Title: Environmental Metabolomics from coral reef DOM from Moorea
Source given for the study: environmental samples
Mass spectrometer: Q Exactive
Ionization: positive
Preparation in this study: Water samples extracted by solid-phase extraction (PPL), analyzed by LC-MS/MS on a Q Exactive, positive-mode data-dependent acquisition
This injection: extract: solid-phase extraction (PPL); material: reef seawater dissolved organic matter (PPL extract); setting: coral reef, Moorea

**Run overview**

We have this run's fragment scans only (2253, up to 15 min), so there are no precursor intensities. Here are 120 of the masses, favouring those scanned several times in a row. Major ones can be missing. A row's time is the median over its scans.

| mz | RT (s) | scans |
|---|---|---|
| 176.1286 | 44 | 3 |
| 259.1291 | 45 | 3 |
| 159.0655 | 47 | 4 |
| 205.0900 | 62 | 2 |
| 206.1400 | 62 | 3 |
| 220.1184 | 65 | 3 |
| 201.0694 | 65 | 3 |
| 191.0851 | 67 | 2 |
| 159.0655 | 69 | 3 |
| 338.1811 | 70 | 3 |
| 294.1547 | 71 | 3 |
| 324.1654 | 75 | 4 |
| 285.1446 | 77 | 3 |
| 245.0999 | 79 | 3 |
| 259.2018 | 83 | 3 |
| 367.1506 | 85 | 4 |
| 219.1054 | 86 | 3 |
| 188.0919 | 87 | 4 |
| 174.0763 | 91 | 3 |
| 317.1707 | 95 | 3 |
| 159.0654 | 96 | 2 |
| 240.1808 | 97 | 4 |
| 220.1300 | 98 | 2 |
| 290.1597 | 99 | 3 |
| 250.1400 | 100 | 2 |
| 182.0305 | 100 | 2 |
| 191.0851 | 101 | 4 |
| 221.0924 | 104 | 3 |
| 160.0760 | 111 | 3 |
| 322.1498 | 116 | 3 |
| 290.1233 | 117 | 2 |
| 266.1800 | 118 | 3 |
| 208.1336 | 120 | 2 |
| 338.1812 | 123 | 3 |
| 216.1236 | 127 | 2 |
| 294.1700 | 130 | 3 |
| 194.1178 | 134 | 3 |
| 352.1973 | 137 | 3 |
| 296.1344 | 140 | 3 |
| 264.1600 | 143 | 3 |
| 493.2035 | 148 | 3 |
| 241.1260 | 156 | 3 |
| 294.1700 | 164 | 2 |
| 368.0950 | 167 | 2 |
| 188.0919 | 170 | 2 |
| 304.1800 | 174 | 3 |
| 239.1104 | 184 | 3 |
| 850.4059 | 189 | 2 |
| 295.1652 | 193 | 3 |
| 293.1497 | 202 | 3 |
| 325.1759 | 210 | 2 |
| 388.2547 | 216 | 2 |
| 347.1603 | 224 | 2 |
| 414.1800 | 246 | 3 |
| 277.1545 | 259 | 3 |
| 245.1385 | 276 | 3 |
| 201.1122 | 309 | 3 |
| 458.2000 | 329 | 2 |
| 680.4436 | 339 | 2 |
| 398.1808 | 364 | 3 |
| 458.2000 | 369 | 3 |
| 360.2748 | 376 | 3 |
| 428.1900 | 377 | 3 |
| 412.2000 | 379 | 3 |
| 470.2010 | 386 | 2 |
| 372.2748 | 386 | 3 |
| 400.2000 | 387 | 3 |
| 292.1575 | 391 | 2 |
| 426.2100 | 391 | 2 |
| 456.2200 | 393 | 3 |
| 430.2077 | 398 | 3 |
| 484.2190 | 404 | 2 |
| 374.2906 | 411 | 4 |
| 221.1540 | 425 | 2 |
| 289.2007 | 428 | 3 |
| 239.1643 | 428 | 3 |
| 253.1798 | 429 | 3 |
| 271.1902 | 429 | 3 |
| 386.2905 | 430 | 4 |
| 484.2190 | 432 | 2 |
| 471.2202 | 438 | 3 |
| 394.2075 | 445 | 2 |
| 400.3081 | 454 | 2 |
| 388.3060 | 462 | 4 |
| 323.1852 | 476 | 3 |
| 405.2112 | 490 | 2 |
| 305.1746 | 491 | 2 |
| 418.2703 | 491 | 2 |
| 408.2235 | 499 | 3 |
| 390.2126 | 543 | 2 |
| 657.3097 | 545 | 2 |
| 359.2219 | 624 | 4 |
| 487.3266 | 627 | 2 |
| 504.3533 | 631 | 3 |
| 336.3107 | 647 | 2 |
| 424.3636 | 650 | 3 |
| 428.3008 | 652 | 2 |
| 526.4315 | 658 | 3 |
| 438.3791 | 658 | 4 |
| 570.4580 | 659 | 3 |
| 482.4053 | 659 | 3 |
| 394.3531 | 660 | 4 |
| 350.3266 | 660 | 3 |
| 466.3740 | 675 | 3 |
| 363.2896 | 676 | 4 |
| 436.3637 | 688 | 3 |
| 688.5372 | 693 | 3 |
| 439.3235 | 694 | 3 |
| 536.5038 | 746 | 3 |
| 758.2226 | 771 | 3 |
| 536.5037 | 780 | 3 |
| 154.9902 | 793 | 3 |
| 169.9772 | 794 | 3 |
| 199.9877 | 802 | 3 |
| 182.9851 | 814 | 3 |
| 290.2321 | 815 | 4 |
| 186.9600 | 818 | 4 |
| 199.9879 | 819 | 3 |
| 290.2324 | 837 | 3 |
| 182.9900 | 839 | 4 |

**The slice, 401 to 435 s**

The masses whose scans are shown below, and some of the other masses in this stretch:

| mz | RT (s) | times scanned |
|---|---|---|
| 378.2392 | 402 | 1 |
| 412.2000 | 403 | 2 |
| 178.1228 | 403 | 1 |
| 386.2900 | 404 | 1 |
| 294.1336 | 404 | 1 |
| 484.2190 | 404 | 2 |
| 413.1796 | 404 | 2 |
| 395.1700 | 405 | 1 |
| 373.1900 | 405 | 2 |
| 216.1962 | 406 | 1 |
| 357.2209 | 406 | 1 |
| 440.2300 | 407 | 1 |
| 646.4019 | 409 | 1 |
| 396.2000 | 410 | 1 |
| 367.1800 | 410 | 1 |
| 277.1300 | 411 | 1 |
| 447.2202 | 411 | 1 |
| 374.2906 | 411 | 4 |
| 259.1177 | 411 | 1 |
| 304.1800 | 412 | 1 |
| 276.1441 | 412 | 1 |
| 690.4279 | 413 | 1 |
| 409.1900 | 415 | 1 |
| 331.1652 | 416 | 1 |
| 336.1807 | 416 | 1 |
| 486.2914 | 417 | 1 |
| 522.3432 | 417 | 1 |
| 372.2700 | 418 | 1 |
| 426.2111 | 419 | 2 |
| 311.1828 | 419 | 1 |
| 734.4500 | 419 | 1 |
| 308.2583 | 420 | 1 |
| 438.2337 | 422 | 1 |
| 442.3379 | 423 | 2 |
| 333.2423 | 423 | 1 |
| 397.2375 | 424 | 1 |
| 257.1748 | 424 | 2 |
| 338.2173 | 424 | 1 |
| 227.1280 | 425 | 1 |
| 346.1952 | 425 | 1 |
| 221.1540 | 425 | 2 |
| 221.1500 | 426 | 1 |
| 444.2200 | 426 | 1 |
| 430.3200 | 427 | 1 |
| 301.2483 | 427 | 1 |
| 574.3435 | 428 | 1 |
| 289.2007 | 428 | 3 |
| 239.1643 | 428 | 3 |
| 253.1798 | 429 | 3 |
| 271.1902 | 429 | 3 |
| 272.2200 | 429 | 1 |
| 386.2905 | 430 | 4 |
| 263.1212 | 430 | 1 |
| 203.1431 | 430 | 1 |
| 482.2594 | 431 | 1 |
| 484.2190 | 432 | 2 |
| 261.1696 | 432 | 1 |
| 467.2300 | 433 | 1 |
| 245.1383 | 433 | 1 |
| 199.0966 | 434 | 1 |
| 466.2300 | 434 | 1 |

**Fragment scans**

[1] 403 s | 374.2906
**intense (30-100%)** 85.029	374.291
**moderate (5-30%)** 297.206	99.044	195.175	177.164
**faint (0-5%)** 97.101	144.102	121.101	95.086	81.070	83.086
CAR 13:0;O, C20H39NO5, [M+H]+; acylcarnitine by its class-specific fragments. The places of the oxygens and of any double bond are not determined.
Peak formulas, by exact mass: 85.029 C4H5O2+; 99.044 C5H7O2+; 177.164 C13H21+; 195.175 C13H23O+ loss of C7H17NO4; 297.206 C17H29O4+; 374.291 C20H40NO5+ precursor

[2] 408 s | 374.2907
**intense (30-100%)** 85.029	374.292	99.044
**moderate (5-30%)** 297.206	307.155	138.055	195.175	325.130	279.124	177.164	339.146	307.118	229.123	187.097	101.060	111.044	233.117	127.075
[M+H]+ of CAR 13:0;O, C20H39NO5 (rule-based lipid annotation).
Peak formulas, by exact mass: 85.029 C4H5O2+; 99.044 C5H7O2+; 101.060 C5H9O2+; 111.044 C6H7O2+; 127.075 C7H11O2+; 138.055 C7H8NO2+; 177.164 C13H21+; 187.097 C9H15O4+ loss of C11H25NO; 195.175 C13H23O+ loss of C7H17NO4; 297.206 C17H29O4+; 374.292 C20H40NO5+ precursor

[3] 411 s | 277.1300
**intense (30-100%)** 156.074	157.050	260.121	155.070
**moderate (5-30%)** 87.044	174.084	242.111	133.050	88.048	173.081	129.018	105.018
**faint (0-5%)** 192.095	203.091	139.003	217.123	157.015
Best ion formula, uncertain: C12H21O7+. Much of the strong signal is not assigned to this ion.

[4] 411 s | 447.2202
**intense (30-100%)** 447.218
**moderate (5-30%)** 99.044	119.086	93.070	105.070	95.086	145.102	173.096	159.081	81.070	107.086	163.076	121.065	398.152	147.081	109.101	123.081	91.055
Likely formula C19H36O10 ([M+Na]+, ion C19H36NaO10+). Another ion of the same compound would help confirm this.
Peak formulas, by exact mass: 81.070 C6H9+; 91.055 C7H7+; 93.070 C7H9+; 95.086 C7H11+; 99.044 C5H7O2+; 105.070 C8H9+; 107.086 C8H11+; 109.101 C8H13+; 119.086 C9H11+; 121.065 C8H9O+; 123.081 C8H11O+; 145.102 C11H13+; 147.081 C10H11O+; 159.081 C11H11O+; 163.076 C10H11O2+; 173.096 C12H13O+; 447.218 C19H36NaO10+ precursor

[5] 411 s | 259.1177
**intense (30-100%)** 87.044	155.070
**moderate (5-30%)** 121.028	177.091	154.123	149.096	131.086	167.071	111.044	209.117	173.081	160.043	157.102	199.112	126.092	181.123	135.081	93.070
Likely formula C12H18O6 ([M+H]+, ion C12H19O6+).
Peak formulas, by exact mass: 87.044 C4H7O2+ loss of C8H12O4; 93.070 C7H9+ loss of C5H10O6; 111.044 C6H7O2+ loss of C6H12O4; 121.028 C7H5O2+; 131.086 C10H11+; 135.081 C9H11O+ loss of C3H8O5; 149.096 C10H13O+ loss of C2H6O5; 155.070 C8H11O3+ loss of C4H8O3; 167.071 C9H11O3+ loss of C3H8O3; 173.081 C8H13O4+ loss of C4H6O2; 177.091 C11H13O2+; 181.123 C11H17O2+ loss of CH2O4

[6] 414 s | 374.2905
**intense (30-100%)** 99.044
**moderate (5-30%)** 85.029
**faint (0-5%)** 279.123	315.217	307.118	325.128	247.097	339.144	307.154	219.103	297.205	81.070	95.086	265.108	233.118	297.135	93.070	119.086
The ion is C20H40NO5+.
Peak formulas, by exact mass: 85.029 C4H5O2+; 99.044 C5H7O2+

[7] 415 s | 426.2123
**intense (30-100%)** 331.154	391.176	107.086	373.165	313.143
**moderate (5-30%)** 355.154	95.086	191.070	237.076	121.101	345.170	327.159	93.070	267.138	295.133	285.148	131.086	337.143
Likely formula C21H28O8 ([M+NH4]+, ion C21H32NO8+).
Peak formulas, by exact mass: 93.070 C7H9+; 95.086 C7H11+; 107.086 C8H11+; 121.101 C9H13+; 131.086 C10H11+; 191.070 C11H11O3+; 237.076 C12H13O5+ loss of C9H19NO3; 267.138 C18H19O2+; 285.148 C18H21O3+; 295.133 C19H19O3+; 313.143 C19H21O4+; 327.159 C20H23O4+; 331.154 C19H23O5+; 337.143 C21H21O4+; 345.170 C20H25O5+; 355.154 C21H23O5+; 373.165 C21H25O6+ loss of 2 H2O + NH3; 391.176 C21H27O7+ loss of H2O + NH3

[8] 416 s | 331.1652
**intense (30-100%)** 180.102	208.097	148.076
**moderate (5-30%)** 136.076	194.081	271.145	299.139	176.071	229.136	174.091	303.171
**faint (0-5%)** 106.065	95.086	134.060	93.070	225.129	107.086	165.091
The ion is C18H23N2O4+.
Peak formulas, by exact mass: 95.086 C7H11+; 106.065 C7H8N+; 134.060 C8H8NO+ loss of C10H15NO3; 136.076 C8H10NO+ loss of C10H13NO3; 148.076 C9H10NO+ loss of C9H13NO3; 174.091 C11H12NO+ loss of C7H11NO3; 176.071 C10H10NO2+ loss of C8H13NO2; 180.102 C10H14NO2+ loss of C8H9NO2; 194.081 C10H12NO3+ loss of C8H11NO; 208.097 C11H14NO3+ loss of C7H9NO; 271.145 C16H19N2O2+ loss of C2H4O2; 299.139 C17H19N2O3+ loss of CH4O; 303.171 C17H23N2O3+ loss of CO

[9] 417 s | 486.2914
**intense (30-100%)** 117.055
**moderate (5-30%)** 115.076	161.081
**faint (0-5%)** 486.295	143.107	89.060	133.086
Likely formula C21H40O11 ([M+NH4]+, ion C21H44NO11+). Likely class: Carboxylic acids and derivatives.
Chance of each structure: C=COCCOCCOCCOCCOCCOCCOCCOCCOCC(=O)OC as [M+NH4]+ 50%; COC(=O)COCCOCCOCCOCCOCCOCCOCCOCCOCCN as [M+H]+ 5%; none of these 45%
Peak formulas, by exact mass: 115.076 C6H11O2+; 117.055 C5H9O3+; 161.081 C7H13O4+; 486.295 C21H44NO11+ precursor

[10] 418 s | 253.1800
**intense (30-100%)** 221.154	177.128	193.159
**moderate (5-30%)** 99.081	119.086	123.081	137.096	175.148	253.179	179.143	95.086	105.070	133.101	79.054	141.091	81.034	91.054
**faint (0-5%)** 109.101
Likely formula C15H24O3 ([M+H]+, ion C15H25O3+). Likely class: Fatty Acyls.
Peak formulas, by exact mass: 79.054 C6H7+ loss of C9H18O3; 81.034 C5H5O+ loss of C10H20O2; 91.054 C7H7+ loss of C8H18O3; 95.086 C7H11+ loss of C8H14O3; 99.081 C6H11O+ loss of C9H14O2; 105.070 C8H9+ loss of C7H16O3; 109.101 C8H13+ loss of C7H12O3; 119.086 C9H11+ loss of C6H14O3; 123.081 C8H11O+ loss of C7H14O2; 133.101 C10H13+ loss of C5H12O3; 137.096 C9H13O+ loss of C6H12O2; 141.091 C8H13O2+ loss of C7H12O; 175.148 C13H19+ loss of C2H6O3; 177.128 C12H17O+ loss of C3H8O2; 179.143 C12H19O+ loss of C3H6O2; 193.159 C13H21O+ loss of C2H4O2; 221.154 C14H21O2+ loss of CH4O; 253.179 C15H25O3+ precursor

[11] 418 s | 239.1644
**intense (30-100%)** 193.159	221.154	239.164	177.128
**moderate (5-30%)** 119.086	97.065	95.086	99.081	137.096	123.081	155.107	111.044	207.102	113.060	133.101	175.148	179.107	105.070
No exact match. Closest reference: 5-(6-Methyl-6-hydroxyheptyl)furan-2(5H)-one, CC(C)(O)CCCCCC1C=CC(=O)O1 ([M+H-H2O]+ 195.1380), shifted by +44.0262 (+C2H4O). Ion formula C14H23O3+. Treat the relationship as a lead only.
Peak formulas, by exact mass: 95.086 C7H11+ loss of C7H12O3; 97.065 C6H9O+ loss of C8H14O2; 99.081 C6H11O+ loss of C8H12O2; 105.070 C8H9+ loss of C6H14O3; 111.044 C6H7O2+ loss of C8H16O; 113.060 C6H9O2+ loss of C8H14O; 119.086 C9H11+ loss of C5H12O3; 123.081 C8H11O+ loss of C6H12O2; 133.101 C10H13+ loss of C4H10O3; 137.096 C9H13O+ loss of C5H10O2; 155.107 C9H15O2+ loss of C5H8O; 177.128 C12H17O+ loss of C2H6O2; 179.107 C11H15O2+ loss of C3H8O; 193.159 C13H21O+ loss of CH2O2; 221.154 C14H21O2+ loss of H2O; 239.164 C14H23O3+ precursor

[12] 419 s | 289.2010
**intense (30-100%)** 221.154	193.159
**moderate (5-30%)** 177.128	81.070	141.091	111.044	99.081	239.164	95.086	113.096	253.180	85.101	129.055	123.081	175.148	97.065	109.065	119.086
Likely formula C15H28O5 ([M+H]+, ion C15H29O5+).
Peak formulas, by exact mass: 81.070 C6H9+; 85.101 C6H13+; 95.086 C7H11+ loss of C8H18O5; 97.065 C6H9O+ loss of C9H20O4; 99.081 C6H11O+ loss of C9H18O4; 109.065 C7H9O+; 111.044 C6H7O2+; 113.096 C7H13O+ loss of C8H16O4; 119.086 C9H11+; 123.081 C8H11O+; 129.055 C6H9O3+ loss of C9H20O2; 141.091 C8H13O2+ loss of C7H16O3; 175.148 C13H19+; 177.128 C12H17O+; 193.159 C13H21O+; 221.154 C14H21O2+; 239.164 C14H23O3+; 253.180 C15H25O3+ loss of 2 H2O

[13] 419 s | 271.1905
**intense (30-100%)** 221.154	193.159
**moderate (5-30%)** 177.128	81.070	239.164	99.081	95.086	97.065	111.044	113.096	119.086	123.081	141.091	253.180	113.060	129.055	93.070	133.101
Comes out with scan 12, and together they fit one molecule, C15H28O5, as [M+H]+ there and [M+H-H2O]+ here. The ion is then C15H27O4+.
Peak formulas, by exact mass: 81.070 C6H9+ loss of C9H18O4; 93.070 C7H9+ loss of C8H18O4; 95.086 C7H11+ loss of C8H16O4; 97.065 C6H9O+ loss of C9H18O3; 99.081 C6H11O+ loss of C9H16O3; 111.044 C6H7O2+ loss of C9H20O2; 113.060 C6H9O2+ loss of C9H18O2; 113.096 C7H13O+ loss of C8H14O3; 119.086 C9H11+; 123.081 C8H11O+ loss of C7H16O3; 129.055 C6H9O3+ loss of C9H18O; 133.101 C10H13+; 141.091 C8H13O2+ loss of C7H14O2; 177.128 C12H17O+; 193.159 C13H21O+ loss of C2H6O3; 221.154 C14H21O2+; 239.164 C14H23O3+ loss of CH4O; 253.180 C15H25O3+ loss of H2O

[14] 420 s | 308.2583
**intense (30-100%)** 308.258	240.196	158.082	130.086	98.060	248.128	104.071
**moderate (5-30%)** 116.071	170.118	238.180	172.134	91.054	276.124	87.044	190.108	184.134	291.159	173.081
The ion is C19H34NO2+. A better scan would help confirm this.
Peak formulas, by exact mass: 87.044 C4H7O2+; 91.054 C7H7+; 98.060 C5H8NO+; 104.071 C4H10NO2+; 116.071 C5H10NO2+ loss of C14H24; 130.086 C6H12NO2+ loss of C13H22; 170.118 C9H16NO2+ loss of C10H18; 172.134 C9H18NO2+ loss of C10H16; 184.134 C10H18NO2+ loss of C9H16; 238.180 C14H24NO2+ loss of C5H10; 240.196 C14H26NO2+ loss of C5H8; 308.258 C19H34NO2+ precursor

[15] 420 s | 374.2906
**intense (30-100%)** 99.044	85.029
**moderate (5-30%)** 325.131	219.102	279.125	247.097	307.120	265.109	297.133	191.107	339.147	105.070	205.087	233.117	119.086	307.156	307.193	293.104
The ion is C20H40NO5+.
Peak formulas, by exact mass: 85.029 C4H5O2+; 99.044 C5H7O2+; 105.070 C8H9+; 119.086 C9H11+; 191.107 C12H15O2+

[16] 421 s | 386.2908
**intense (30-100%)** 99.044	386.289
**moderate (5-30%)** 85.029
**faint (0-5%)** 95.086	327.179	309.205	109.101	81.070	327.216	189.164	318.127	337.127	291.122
The ion is C21H40NO5+.
Peak formulas, by exact mass: 85.029 C4H5O2+; 95.086 C7H11+; 99.044 C5H7O2+; 386.289 C21H40NO5+ precursor

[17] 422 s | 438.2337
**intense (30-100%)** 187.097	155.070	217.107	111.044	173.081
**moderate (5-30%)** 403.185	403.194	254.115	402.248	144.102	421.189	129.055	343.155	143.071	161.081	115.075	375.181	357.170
Likely formula C19H32O10 ([M+NH4]+, ion C19H36NO10+). Likely class: Carboxylic acids and derivatives.
Peak formulas, by exact mass: 111.044 C6H7O2+; 115.075 C6H11O2+; 129.055 C6H9O3+; 143.071 C7H11O3+; 155.070 C8H11O3+; 161.081 C7H13O4+; 173.081 C8H13O4+; 187.097 C9H15O4+; 217.107 C10H17O5+

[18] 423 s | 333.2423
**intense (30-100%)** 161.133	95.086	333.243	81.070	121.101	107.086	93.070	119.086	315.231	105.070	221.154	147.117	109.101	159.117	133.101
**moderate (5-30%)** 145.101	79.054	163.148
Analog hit: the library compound | CC(C=O)=CCCC(C)C1CCC(C)C12CC=C(C)C(O)C2 | [M+H-H2O]+ | delta +46.0055 | +CH2O2. Ion formula C21H33O3+. The formula is firmer than the structure.
Peak formulas, by exact mass: 79.054 C6H7+; 81.070 C6H9+; 93.070 C7H9+; 95.086 C7H11+; 105.070 C8H9+; 107.086 C8H11+; 109.101 C8H13+; 119.086 C9H11+; 121.101 C9H13+; 133.101 C10H13+; 145.101 C11H13+ loss of C10H20O3; 147.117 C11H15+ loss of C10H18O3; 159.117 C12H15+ loss of C9H18O3; 161.133 C12H17+ loss of C9H16O3; 163.148 C12H19+ loss of C9H14O3; 221.154 C14H21O2+ loss of C7H12O; 315.231 C21H31O2+ loss of H2O; 333.243 C21H33O3+ precursor

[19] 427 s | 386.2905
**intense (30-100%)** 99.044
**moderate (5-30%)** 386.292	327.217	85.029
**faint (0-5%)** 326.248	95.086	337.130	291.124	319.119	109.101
The ion is C21H40NO5+.
Peak formulas, by exact mass: 85.029 C4H5O2+; 99.044 C5H7O2+; 327.217 C18H31O5+ loss of C3H9N; 386.292 C21H40NO5+ precursor

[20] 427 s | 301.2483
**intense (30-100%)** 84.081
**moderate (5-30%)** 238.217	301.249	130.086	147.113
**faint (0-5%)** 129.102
[M+H]+ of C16H32N2O3; best candidate, uncertain: Lys-C10:0, CCCCCCCCCC(=O)NC(CCCCN)C(=O)O. Likely class: Carboxylic acids and derivatives.
Chance of each structure for C16H32N2O3 [M+H]+: Lys-C10:0, CCCCCCCCCC(=O)NC(CCCCN)C(=O)O 51%; C10:0 N-Acyl Lysine, CCCCCCCCCC(=O)NCCCCC(N)C(=O)O 4%; none of these 45%
Peak formulas, by exact mass: 84.081 C5H10N+; 130.086 C6H12NO2+ loss of C10H21NO; 147.113 C6H15N2O2+ loss of C10H18O; 238.217 C15H28NO+ loss of CH5NO2; 301.249 C16H33N2O3+ precursor

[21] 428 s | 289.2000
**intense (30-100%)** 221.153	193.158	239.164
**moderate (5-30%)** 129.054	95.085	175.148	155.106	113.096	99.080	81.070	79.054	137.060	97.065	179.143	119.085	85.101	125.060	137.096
Likely formula C15H28O5 ([M+H]+, ion C15H29O5+).
Peak formulas, by exact mass: 79.054 C6H7+; 81.070 C6H9+; 85.101 C6H13+; 95.085 C7H11+ loss of C8H18O5; 97.065 C6H9O+ loss of C9H20O4; 99.080 C6H11O+ loss of C9H18O4; 113.096 C7H13O+ loss of C8H16O4; 119.085 C9H11+; 125.060 C7H9O2+; 129.054 C6H9O3+ loss of C9H20O2; 137.060 C8H9O2+; 137.096 C9H13O+; 155.106 C9H15O2+ loss of C6H14O3; 175.148 C13H19+; 179.143 C12H19O+; 193.158 C13H21O+; 221.153 C14H21O2+; 239.164 C14H23O3+

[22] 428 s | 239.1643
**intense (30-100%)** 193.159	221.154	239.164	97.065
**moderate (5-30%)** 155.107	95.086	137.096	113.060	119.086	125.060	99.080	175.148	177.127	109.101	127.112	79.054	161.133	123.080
The ion is C14H23O3+.
Peak formulas, by exact mass: 79.054 C6H7+ loss of C8H16O3; 95.086 C7H11+ loss of C7H12O3; 97.065 C6H9O+ loss of C8H14O2; 99.080 C6H11O+ loss of C8H12O2; 109.101 C8H13+ loss of C6H10O3; 113.060 C6H9O2+ loss of C8H14O; 119.086 C9H11+ loss of C5H12O3; 123.080 C8H11O+ loss of C6H12O2; 125.060 C7H9O2+ loss of C7H14O; 127.112 C8H15O+ loss of C6H8O2; 137.096 C9H13O+ loss of C5H10O2; 155.107 C9H15O2+ loss of C5H8O; 161.133 C12H17+ loss of C2H6O3; 175.148 C13H19+ loss of CH2O2 + H2O; 177.127 C12H17O+ loss of C2H6O2; 193.159 C13H21O+ loss of CH2O2; 221.154 C14H21O2+ loss of H2O; 239.164 C14H23O3+ precursor

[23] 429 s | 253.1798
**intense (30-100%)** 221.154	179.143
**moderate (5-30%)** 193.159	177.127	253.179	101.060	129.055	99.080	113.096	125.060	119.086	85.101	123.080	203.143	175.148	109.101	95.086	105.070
Comes out with scan 12, and together they fit one molecule, C15H28O5, as [M+H]+ there and [M+H-2H2O]+ here. The ion is then C15H25O3+.
Peak formulas, by exact mass: 85.101 C6H13+ loss of C9H12O3; 95.086 C7H11+ loss of C8H14O3; 99.080 C6H11O+ loss of C9H14O2; 101.060 C5H9O2+ loss of C10H16O; 105.070 C8H9+ loss of C7H16O3; 109.101 C8H13+ loss of C7H12O3; 113.096 C7H13O+ loss of C8H12O2; 119.086 C9H11+ loss of C6H14O3; 123.080 C8H11O+ loss of C7H14O2; 125.060 C7H9O2+ loss of C8H16O; 129.055 C6H9O3+ loss of C9H16; 175.148 C13H19+ loss of C2H6O3; 177.127 C12H17O+ loss of C3H8O2; 179.143 C12H19O+ loss of C3H6O2; 193.159 C13H21O+ loss of C2H4O2; 203.143 C14H19O+; 221.154 C14H21O2+ loss of CH4O; 253.179 C15H25O3+ precursor

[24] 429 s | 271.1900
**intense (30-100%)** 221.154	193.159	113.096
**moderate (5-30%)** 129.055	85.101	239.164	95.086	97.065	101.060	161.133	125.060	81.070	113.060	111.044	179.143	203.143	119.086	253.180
Elutes with scan 12, and together they fit one molecule, C15H28O5, as [M+H]+ there and [M+H-H2O]+ here. So this ion is probably C15H27O4+.
Peak formulas, by exact mass: 81.070 C6H9+ loss of C9H18O4; 85.101 C6H13+ loss of C9H14O4; 95.086 C7H11+ loss of C8H16O4; 97.065 C6H9O+ loss of C9H18O3; 101.060 C5H9O2+ loss of C10H18O2; 111.044 C6H7O2+ loss of C9H20O2; 113.060 C6H9O2+ loss of C9H18O2; 113.096 C7H13O+ loss of C8H14O3; 119.086 C9H11+; 125.060 C7H9O2+ loss of C8H18O2; 129.055 C6H9O3+ loss of C9H18O; 161.133 C12H17+; 179.143 C12H19O+ loss of C3H8O3; 193.159 C13H21O+ loss of C2H6O3; 203.143 C14H19O+; 221.154 C14H21O2+; 239.164 C14H23O3+ loss of CH4O; 253.180 C15H25O3+ loss of H2O

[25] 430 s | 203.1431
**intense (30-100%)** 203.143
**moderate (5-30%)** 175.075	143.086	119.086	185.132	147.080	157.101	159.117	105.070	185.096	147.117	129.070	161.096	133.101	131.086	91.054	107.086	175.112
The ion is C14H19O+.
Peak formulas, by exact mass: 91.054 C7H7+ loss of C7H12O; 105.070 C8H9+ loss of C6H10O; 107.086 C8H11+ loss of C6H8O; 119.086 C9H11+ loss of C5H8O; 129.070 C10H9+ loss of C4H10O; 131.086 C10H11+ loss of C4H8O; 133.101 C10H13+ loss of C4H6O; 143.086 C11H11+ loss of C3H8O; 147.080 C10H11O+ loss of C4H8; 147.117 C11H15+ loss of C3H4O; 157.101 C12H13+ loss of C2H6O; 159.117 C12H15+ loss of C2H4O; 161.096 C11H13O+ loss of C3H6; 175.112 C12H15O+ loss of C2H4; 185.132 C14H17+ loss of H2O; 203.143 C14H19O+ precursor

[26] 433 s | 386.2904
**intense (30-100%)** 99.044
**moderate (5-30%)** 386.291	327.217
The ion is C21H40NO5+.
Peak formulas, by exact mass: 99.044 C5H7O2+; 327.217 C18H31O5+ loss of C3H9N; 386.291 C21H40NO5+ precursor

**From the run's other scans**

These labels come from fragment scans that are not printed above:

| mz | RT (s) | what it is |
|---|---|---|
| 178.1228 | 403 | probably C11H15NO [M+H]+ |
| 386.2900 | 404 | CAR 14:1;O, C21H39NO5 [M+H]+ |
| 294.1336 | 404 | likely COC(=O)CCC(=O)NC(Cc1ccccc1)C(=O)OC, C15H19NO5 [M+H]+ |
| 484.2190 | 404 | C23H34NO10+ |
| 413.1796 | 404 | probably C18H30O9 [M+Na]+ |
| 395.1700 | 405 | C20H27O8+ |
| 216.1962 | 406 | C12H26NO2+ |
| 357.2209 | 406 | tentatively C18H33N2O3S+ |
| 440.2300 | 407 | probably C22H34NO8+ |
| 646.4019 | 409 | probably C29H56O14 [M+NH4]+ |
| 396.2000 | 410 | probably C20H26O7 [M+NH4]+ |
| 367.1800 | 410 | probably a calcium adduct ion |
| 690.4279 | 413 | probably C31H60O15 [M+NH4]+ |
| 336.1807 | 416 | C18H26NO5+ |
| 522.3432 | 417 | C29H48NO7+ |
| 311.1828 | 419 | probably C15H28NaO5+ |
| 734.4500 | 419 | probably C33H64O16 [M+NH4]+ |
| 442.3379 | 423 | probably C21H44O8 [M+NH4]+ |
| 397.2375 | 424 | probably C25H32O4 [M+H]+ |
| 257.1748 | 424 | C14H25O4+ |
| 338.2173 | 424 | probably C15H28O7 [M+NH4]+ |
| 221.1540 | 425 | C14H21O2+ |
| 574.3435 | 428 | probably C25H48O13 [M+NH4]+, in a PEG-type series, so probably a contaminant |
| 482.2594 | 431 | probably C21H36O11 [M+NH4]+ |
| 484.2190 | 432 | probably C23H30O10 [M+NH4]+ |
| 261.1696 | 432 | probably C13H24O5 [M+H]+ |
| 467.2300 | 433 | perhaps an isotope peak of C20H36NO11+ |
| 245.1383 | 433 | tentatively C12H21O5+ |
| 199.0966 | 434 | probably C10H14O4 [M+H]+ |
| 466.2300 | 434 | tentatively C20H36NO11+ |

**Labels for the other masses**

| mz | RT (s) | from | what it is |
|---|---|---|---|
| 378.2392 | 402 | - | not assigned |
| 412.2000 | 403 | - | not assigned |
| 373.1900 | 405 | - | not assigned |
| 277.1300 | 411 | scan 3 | tentatively C12H21O7+ (the spectrum may be mixed) |
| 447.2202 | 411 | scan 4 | probably C19H36O10 [M+Na]+ |
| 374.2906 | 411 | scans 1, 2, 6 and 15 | CAR 13:0;O, C20H39NO5 [M+H]+ |
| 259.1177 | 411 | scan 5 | probably C12H18O6 [M+H]+ |
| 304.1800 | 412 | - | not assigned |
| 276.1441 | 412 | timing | probably [M+NH4]+ of the molecule that gives 259.1177 (C12H18O6) |
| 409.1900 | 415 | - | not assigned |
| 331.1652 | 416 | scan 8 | C18H23N2O4+ |
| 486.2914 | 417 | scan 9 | probably C21H40O11 [M+NH4]+, in a PEG-type series, so probably a contaminant |
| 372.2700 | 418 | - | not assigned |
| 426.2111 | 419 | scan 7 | probably C21H28O8 [M+NH4]+ |
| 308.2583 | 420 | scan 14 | probably C19H34NO2+ |
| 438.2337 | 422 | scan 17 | probably C19H32O10 [M+NH4]+ |
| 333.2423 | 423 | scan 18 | C21H33O3+ |
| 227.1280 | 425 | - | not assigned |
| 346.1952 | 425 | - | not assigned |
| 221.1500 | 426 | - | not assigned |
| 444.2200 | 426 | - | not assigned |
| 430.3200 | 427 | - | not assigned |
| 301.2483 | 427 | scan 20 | tentatively Lys-C10:0, C16H32N2O3 [M+H]+ |
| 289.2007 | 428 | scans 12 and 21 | probably C15H28O5 [M+H]+ |
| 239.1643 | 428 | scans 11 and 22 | C14H23O3+ |
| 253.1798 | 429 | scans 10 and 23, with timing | probably [M+H-2H2O]+ of the molecule that gives 289.2007 (C15H28O5) |
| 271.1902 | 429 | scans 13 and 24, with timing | probably [M+H-H2O]+ of the molecule that gives 289.2007 (C15H28O5) |
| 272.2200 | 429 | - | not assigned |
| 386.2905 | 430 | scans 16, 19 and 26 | C21H40NO5+ |
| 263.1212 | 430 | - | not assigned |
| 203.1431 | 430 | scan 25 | C14H19O+ |

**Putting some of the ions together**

- At 411 s, 2 masses probably come from one molecule, C12H18O6: 259.1177 [M+H]+ and 276.1441 [M+NH4]+.
- At 428 s, 3 masses probably come from one molecule, C15H28O5: 289.2007 [M+H]+, 271.1902 [M+H-H2O]+ and 253.1798 [M+H-2H2O]+.